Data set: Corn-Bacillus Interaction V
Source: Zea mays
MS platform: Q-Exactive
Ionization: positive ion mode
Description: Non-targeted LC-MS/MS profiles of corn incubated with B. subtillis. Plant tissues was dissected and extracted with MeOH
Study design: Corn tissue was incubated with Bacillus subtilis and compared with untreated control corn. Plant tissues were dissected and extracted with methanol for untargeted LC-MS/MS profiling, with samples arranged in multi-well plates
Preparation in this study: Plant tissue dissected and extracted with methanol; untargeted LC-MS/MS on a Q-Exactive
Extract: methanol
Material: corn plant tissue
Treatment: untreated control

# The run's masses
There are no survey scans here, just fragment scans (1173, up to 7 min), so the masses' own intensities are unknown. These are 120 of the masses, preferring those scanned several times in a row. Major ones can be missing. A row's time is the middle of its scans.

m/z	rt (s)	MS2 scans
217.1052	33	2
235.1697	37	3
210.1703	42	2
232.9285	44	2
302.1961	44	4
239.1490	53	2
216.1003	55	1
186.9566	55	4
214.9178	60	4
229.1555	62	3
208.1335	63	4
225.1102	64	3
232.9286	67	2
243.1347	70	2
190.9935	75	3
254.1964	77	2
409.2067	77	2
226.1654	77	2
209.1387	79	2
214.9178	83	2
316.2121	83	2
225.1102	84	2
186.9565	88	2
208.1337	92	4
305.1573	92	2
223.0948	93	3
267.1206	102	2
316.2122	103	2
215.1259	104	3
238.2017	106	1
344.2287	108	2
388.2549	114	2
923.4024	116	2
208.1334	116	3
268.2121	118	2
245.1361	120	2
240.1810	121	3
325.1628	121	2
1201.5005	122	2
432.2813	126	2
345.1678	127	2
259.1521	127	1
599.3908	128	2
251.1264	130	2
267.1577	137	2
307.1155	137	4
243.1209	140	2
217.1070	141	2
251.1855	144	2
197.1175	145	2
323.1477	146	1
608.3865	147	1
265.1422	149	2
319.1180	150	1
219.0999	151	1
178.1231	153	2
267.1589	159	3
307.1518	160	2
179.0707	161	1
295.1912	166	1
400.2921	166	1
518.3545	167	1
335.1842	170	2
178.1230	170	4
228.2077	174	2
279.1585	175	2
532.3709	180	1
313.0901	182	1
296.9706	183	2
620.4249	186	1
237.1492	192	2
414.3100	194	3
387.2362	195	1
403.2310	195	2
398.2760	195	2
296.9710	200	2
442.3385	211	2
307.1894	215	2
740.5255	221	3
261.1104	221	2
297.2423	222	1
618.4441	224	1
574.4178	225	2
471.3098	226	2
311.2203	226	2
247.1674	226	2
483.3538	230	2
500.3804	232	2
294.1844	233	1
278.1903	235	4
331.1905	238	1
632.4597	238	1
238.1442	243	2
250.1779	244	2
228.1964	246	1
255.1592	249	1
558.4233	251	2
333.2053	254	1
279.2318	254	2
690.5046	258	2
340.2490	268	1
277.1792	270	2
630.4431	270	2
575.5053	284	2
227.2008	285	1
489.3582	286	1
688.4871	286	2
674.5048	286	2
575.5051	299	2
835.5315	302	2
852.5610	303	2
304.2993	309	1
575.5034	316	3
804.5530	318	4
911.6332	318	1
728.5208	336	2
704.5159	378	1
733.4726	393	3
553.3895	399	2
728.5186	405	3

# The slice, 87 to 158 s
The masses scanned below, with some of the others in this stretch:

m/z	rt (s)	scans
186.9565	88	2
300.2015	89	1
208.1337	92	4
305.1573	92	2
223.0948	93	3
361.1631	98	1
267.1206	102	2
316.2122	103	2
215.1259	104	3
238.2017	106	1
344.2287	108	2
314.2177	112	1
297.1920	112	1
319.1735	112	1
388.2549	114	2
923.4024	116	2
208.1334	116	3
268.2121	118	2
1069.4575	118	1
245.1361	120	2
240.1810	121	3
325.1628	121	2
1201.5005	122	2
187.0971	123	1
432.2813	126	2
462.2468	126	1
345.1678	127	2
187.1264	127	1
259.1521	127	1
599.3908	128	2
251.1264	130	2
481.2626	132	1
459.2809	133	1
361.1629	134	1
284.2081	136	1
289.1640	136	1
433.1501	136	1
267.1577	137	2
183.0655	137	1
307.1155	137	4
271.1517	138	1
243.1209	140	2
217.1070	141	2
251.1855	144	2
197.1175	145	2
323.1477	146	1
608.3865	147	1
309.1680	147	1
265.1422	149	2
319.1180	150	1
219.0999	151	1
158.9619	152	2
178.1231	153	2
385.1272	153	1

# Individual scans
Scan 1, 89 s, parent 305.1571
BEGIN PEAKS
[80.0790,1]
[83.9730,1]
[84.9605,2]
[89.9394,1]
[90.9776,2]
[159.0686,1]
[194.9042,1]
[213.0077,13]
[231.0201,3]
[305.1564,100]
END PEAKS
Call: Composition C12H26NaO7+; not identified further. Another ion of the same compound would help confirm this.

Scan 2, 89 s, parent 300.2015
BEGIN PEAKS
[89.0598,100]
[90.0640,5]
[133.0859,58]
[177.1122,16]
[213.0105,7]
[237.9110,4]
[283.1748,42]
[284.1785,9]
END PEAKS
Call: [M+NH4]+ of C12H26O7: Hexaethylene glycol, OCCOCCOCCOCCOCCOCCO. (p = 0.93). Class: Organooxygen compounds.
Assigned peaks:
- 283.1748: C12H27O7+ (NH3 lost)
- 133.0859: C6H13O3+ from *CCOCCOCCO
- 89.0598: C4H9O2+ from *CCOCCO
Candidates for C12H26O7 [M+NH4]+, with the chance of each:
- Hexaethylene glycol, OCCOCCOCCOCCOCCOCCO 93%
- something else 7%

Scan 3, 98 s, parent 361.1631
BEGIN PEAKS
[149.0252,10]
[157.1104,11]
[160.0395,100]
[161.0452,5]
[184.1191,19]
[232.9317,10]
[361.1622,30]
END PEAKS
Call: [M+H]+ of C16H20N6O4; probably NC(=NO)C(N)=NCCCCNC(=O)C(=O)c1cn(O)c2ccccc12 or a near isomer. (p = 0.85). Class: Indoles and derivatives.
Assigned peaks:
- 361.1622: C16H21N6O4+ precursor
- 184.1191: C7H14N5O+
- 160.0395: C9H6NO2+
Candidates for C16H20N6O4 [M+H]+, with the chance of each:
- NC(=NO)C(N)=NCCCCNC(=O)C(=O)c1cn(O)c2ccccc12 29%
- something else 71%

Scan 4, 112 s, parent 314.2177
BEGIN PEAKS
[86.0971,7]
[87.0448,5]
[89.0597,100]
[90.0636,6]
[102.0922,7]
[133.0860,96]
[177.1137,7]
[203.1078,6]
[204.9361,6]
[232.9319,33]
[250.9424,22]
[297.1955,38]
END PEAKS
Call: Tentatively hexaethylene glycol monomethyl ether, COCCOCCOCCOCCOCCOCCO (C13H28O7, [M+NH4]+). (p = 0.53).
Assigned peaks:
- 133.0860: C6H13O3+
- 89.0597: C4H9O2+
- 87.0448: C4H7O2+
Candidates for C13H28O7 [M+NH4]+, with the chance of each:
- hexaethylene glycol monomethyl ether, COCCOCCOCCOCCOCCOCCO 53%
- OCCCOCCOCCOCCOCCOCCO 10%
- something else 37%

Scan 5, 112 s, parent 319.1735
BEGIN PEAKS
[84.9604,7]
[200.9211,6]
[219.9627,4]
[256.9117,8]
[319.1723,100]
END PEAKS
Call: Comes out with scan 4, and the two masses fit one molecule, C13H28O7, as [M+NH4]+ there and [M+Na]+ here. That would make the ion C13H28NaO7+.

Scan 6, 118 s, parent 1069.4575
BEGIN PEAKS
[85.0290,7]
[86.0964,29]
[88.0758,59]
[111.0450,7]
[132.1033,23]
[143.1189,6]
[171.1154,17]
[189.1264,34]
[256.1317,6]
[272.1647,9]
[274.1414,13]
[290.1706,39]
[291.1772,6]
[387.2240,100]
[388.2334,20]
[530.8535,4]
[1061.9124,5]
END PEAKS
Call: Low-mass fragments fit 143.1189 C7H15N2O+, 111.0450 C6H7O2+, 88.0758 C4H10NO+, 86.0964 C5H12N+, 85.0290 C4H5O2+. Commonly read as 86.0964 (leucine or isoleucine immonium), though other structures fit.

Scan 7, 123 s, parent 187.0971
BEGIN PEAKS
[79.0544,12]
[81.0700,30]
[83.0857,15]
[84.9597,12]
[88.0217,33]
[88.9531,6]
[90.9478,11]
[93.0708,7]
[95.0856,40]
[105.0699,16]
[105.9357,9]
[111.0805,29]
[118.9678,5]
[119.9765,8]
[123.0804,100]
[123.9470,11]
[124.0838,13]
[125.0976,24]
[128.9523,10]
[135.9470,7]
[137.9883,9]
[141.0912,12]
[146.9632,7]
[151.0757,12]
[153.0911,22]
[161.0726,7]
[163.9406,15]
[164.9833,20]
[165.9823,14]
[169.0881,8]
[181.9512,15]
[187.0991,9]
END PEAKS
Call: Ion C9H15O4+, likely [M+H]+ of C9H14O4; structure open. (p = 0.82).
Assigned peaks:
- 151.0757: C9H11O2+ (2 H2O lost)
- 141.0912: C8H13O2+ (CH2O2 lost)
- 123.0804: C8H11O+ (CH2O2 + H2O lost)
- 111.0805: C7H11O+ (C2H4O3 lost)
- 105.0699: C8H9+
- 95.0856: C7H11+ (C2H4O4 lost)
- 93.0708: C7H9+ (C2H6O4 lost)
- 83.0857: C6H11+
- 81.0700: C6H9+
- 79.0544: C6H7+

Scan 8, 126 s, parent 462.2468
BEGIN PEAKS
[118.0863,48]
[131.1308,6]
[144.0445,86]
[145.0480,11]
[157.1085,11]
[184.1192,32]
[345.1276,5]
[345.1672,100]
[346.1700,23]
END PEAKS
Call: Tentative composition C20H36N3O9+. This scan alone may not settle the call. (p = 0.57).
Assigned peaks:
- 345.1672: C15H25N2O7+
- 345.1276: C14H21N2O8+
- 144.0445: C9H6NO+
- 118.0863: C5H12NO2+

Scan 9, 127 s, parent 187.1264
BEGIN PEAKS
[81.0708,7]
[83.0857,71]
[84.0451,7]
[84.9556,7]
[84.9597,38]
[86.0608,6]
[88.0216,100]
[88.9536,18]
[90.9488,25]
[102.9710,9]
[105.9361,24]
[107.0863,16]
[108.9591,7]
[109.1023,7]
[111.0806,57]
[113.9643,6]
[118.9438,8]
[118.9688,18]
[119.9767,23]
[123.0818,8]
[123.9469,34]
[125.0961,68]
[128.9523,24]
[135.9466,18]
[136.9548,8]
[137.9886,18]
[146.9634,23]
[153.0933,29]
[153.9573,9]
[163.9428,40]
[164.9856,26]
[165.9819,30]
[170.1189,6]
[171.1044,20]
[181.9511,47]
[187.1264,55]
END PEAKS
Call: Tentative composition C9H19N2S+. The call may need more than this one scan. Some main peaks are unassigned, so the spectrum may be mixed.

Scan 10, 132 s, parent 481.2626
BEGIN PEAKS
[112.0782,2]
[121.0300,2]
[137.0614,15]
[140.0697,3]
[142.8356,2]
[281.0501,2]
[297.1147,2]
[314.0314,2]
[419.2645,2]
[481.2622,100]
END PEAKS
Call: Composition C20H42NaO11+; not identified further. Another ion of the same compound would help confirm this.

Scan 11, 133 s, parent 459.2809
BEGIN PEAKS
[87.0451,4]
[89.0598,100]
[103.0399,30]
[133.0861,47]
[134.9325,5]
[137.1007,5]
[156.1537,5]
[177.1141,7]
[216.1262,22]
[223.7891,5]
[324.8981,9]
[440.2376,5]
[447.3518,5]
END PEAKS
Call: Likely decaethylene glycol, OCCOCCOCCOCCOCCOCCOCCOCCOCCOCCO (C20H42O11, [M+H]+). (p = 0.87). Class: Organooxygen compounds.
Assigned peaks:
- 133.0861: C6H13O3+ from *CCOCCOCCO
- 103.0399: C4H7O3+
- 89.0598: C4H9O2+ from *CCOCCO
- 87.0451: C4H7O2+
Candidates for C20H42O11 [M+H]+, with the chance of each:
- decaethylene glycol, OCCOCCOCCOCCOCCOCCOCCOCCOCCOCCO 87%
- something else 13%

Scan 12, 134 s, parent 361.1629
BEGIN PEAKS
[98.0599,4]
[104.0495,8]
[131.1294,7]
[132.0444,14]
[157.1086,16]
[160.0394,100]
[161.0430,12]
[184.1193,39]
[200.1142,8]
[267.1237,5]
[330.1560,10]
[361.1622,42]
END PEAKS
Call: Neutral formula C16H20N6O4 ([M+H]+); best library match N-[4-[[2-(hydroxyamino)-2-iminoethanimidoyl]amino]butyl]-2-(1-hydroxyindol-3-yl)-2-oxoacetamide, SMILES C(CCCNC(=O)C(=O)c1cn(O)c2ccccc12)NC(=N)C(N)=NO. (Indoles and derivatives).
Assigned peaks:
- 361.1622: C16H21N6O4+ precursor
- 200.1142: C7H14N5O2+ from *C(=O)NCCCCNC(=N)C(N)=NO
- 184.1193: C7H14N5O+
- 160.0394: C9H6NO2+ from *C(=O)c1cn(O)c2ccccc12
- 157.1086: C6H13N4O+ from *CCCCNC(=N)C(N)=NO
- 132.0444: C8H6NO+ from *c1cn(O)c2ccccc12
- 131.1294: C5H15N4+
- 104.0495: C7H6N+

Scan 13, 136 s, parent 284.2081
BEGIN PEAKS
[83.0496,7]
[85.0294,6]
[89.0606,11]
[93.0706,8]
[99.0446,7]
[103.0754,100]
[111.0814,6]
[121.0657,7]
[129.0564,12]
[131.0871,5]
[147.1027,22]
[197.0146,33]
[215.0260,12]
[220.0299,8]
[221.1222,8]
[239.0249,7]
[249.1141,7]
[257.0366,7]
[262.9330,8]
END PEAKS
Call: Likely 2,5,8,11,14,17-Hexaoxaoctadecane, COCCOCCOCCOCCOCCOC (C12H26O6, [M+NH4]+). (p = 0.73).
Assigned peaks:
- 147.1027: C7H15O3+ from *CCOCCOCCOC
- 121.0657: C8H9O+
- 111.0814: C7H11O+
- 103.0754: C5H11O2+ from *CCOCCOC
- 99.0446: C5H7O2+
- 93.0706: C7H9+
- 89.0606: C4H9O2+ from *COCCOC
- 85.0294: C4H5O2+
- 83.0496: C5H7O+
Candidates for C12H26O6 [M+NH4]+, with the chance of each:
- 2,5,8,11,14,17-Hexaoxaoctadecane, COCCOCCOCCOCCOCCOC 73%
- something else 27%

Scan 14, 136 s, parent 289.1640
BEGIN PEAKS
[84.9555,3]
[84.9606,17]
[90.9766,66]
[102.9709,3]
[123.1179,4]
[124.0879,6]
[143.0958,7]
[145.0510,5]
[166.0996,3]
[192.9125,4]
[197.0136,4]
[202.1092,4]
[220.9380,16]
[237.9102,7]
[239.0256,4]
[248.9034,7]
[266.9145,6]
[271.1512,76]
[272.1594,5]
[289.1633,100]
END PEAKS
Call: Appears at about the same time as scan 13, and together they fit one molecule, C12H26O6, as [M+NH4]+ there and [M+Na]+ here. So this ion is probably C12H26NaO6+.

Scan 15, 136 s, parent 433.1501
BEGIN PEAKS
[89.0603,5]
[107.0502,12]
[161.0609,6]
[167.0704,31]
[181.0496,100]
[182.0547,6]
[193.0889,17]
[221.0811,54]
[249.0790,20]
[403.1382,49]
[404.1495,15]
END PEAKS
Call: Ion C22H25O9+, likely [M+H]+ of C22H24O9; structure open. (p = 0.85).
Assigned peaks:
- 404.1495: C21H24O8+•
- 403.1382: C21H23O8+ (CH2O lost)
- 221.0811: C12H13O4+
- 181.0496: C9H9O4+
- 167.0704: C9H11O3+
- 161.0609: C10H9O2+
- 107.0502: C7H7O+
- 89.0603: C4H9O2+
Candidates for C22H24O9 [M+H]+, with the chance of each:
- C=C(C(=O)c1cc(OC)c(O)c(OC)c1)C(CO)C(=O)c1cc(OC)c(O)c(OC)c1 18%
- COc1cc(C2OC(=O)C3C(c4cc(OC)c(O)c(OC)c4)OCC23)cc(OC)c1O (in silico) 9%
- something else 73%

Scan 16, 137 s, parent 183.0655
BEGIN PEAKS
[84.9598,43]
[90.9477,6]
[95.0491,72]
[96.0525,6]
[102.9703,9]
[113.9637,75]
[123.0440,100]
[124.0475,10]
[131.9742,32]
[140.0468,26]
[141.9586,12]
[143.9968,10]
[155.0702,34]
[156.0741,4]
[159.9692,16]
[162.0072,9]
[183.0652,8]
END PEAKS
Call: [M+H]+ of C9H10O4; a weak lead is Syringaldehyde, COc1cc(C=O)cc(OC)c1O or something close to it. (p = 0.51). Class: Phenols. This scan alone may not settle the call.
Assigned peaks:
- 183.0652: C9H11O4+ precursor
- 155.0702: C8H11O3+ (CO lost)
- 140.0468: C7H8O3+•
- 123.0440: C7H7O2+ (C2H4O2 lost)
- 95.0491: C6H7O+ (C3H4O3 lost)
Candidates for C9H10O4 [M+H]+, with the chance of each:
- Syringaldehyde, COc1cc(C=O)cc(OC)c1O 17%
- something else 83%

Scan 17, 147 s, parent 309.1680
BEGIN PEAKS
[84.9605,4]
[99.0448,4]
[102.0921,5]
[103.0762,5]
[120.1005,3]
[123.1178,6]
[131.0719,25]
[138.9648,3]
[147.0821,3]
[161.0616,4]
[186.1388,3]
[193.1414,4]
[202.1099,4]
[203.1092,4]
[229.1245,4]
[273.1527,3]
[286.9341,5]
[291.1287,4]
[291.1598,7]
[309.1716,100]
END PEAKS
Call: Low-mass fragments fit 123.1178 C9H15+, 103.0762 C5H11O2+, 102.0921 C5H12NO+, 99.0448 C5H7O2+.

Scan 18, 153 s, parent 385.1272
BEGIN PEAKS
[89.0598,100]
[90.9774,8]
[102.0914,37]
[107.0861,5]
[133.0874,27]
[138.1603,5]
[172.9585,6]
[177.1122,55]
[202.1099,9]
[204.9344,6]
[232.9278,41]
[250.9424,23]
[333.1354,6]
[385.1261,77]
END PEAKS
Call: Tentative composition C19H22NaO7+. (p = 0.51).
Assigned peaks:
- 385.1261: C19H22NaO7+ precursor
- 333.1354: C18H21O6+ (CHNaO lost)
- 177.1122: C8H17O4+
- 107.0861: C8H11+
- 89.0598: C4H9O2+

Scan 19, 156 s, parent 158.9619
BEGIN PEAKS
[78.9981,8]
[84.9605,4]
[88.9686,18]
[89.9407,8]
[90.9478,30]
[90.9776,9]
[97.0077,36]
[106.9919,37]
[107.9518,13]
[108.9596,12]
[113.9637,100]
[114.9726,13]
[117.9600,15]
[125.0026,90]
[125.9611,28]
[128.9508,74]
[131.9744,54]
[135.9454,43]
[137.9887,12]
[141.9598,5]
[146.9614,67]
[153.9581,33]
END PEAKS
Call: Reads as salt cluster ion. (p = 0.80)

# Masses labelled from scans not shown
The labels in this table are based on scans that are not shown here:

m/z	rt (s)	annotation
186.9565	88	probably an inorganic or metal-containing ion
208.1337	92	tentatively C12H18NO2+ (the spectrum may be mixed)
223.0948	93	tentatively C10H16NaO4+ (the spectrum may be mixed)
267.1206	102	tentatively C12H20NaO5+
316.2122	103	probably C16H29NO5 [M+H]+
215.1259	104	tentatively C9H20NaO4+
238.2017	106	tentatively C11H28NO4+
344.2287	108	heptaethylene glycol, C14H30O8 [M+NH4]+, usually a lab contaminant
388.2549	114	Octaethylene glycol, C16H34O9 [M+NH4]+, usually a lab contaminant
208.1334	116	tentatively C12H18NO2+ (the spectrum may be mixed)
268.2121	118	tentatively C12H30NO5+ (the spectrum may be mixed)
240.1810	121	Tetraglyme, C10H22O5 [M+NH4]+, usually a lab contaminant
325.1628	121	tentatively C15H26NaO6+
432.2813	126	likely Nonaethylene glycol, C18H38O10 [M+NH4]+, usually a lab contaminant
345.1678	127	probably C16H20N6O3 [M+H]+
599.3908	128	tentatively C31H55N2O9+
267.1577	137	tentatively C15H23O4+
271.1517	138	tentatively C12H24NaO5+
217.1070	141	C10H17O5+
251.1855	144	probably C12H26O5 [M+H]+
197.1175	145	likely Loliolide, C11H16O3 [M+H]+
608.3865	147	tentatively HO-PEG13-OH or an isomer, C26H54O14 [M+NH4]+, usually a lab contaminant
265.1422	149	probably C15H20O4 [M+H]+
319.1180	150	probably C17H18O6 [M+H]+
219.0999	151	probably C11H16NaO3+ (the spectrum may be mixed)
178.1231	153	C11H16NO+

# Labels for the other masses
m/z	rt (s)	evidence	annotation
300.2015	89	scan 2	Hexaethylene glycol, C12H26O7 [M+NH4]+, usually a lab contaminant
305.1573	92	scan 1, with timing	probably [M+Na]+ of the molecule that gives 300.2015 (Hexaethylene glycol), usually a lab contaminant
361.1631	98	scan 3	likely NC(=NO)C(N)=NCCCCNC(=O)C(=O)c1cn(O)c2ccccc12 or an isomer, C16H20N6O4 [M+H]+
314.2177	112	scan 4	tentatively hexaethylene glycol monomethyl ether, C13H28O7 [M+NH4]+, usually a lab contaminant
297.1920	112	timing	probably [M+H]+ of the molecule that gives 314.2177 (tentatively hexaethylene glycol monomethyl ether), usually a lab contaminant
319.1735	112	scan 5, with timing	probably [M+Na]+ of the molecule that gives 314.2177 (tentatively hexaethylene glycol monomethyl ether), usually a lab contaminant
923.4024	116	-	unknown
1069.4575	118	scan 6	unknown
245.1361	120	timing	probably [M+Na]+ of the molecule that gives 240.1810 (Tetraglyme), usually a lab contaminant
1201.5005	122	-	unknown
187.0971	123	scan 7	probably C9H14O4 [M+H]+
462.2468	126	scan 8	tentatively C20H36N3O9+
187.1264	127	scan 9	tentatively C9H19N2S+ (the spectrum may be mixed)
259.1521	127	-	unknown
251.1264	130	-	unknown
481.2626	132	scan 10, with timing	probably [M+Na]+ of the molecule that gives 459.2809 (likely decaethylene glycol), usually a lab contaminant
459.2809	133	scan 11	likely decaethylene glycol, C20H42O11 [M+H]+, usually a lab contaminant
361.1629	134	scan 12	putatively N-[4-[[2-(hydroxyamino)-2-iminoethanimidoyl]amino]butyl]-2-(1-hydroxyindol-3-yl)-2-oxoacetamide, C16H20N6O4 [M+H]+
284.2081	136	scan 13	likely 2,5,8,11,14,17-Hexaoxaoctadecane, C12H26O6 [M+NH4]+, usually a lab contaminant
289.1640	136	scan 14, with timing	probably [M+Na]+ of the molecule that gives 284.2081 (likely 2,5,8,11,14,17-Hexaoxaoctadecane), usually a lab contaminant
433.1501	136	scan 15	probably C22H24O9 [M+H]+
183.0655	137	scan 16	tentatively Syringaldehyde or an isomer, C9H10O4 [M+H]+
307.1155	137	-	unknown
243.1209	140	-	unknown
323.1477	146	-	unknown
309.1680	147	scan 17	unknown
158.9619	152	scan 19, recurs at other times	probably a salt cluster ion (perhaps background, or a peak's tail)
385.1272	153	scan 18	tentatively C19H22NaO7+

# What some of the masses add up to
- At 89 s, 2 masses probably come from one molecule, Hexaethylene glycol (C12H26O7), usually a lab contaminant: 300.2015 [M+NH4]+ and 305.1573 [M+Na]+.
- At 112 s, 3 masses probably come from one molecule, tentatively hexaethylene glycol monomethyl ether (C13H28O7), usually a lab contaminant: 314.2177 [M+NH4]+, 297.1920 [M+H]+ and 319.1735 [M+Na]+.
- At 121 s, 2 masses probably come from one molecule, Tetraglyme (C10H22O5), usually a lab contaminant: 240.1810 [M+NH4]+ and 245.1361 [M+Na]+.
- At 133 s, 2 masses probably come from one molecule, likely decaethylene glycol (C20H42O11), usually a lab contaminant: 459.2809 [M+H]+ and 481.2626 [M+Na]+.
- At 136 s, 2 masses probably come from one molecule, likely 2,5,8,11,14,17-Hexaoxaoctadecane (C12H26O6), usually a lab contaminant: 284.2081 [M+NH4]+ and 289.1640 [M+Na]+.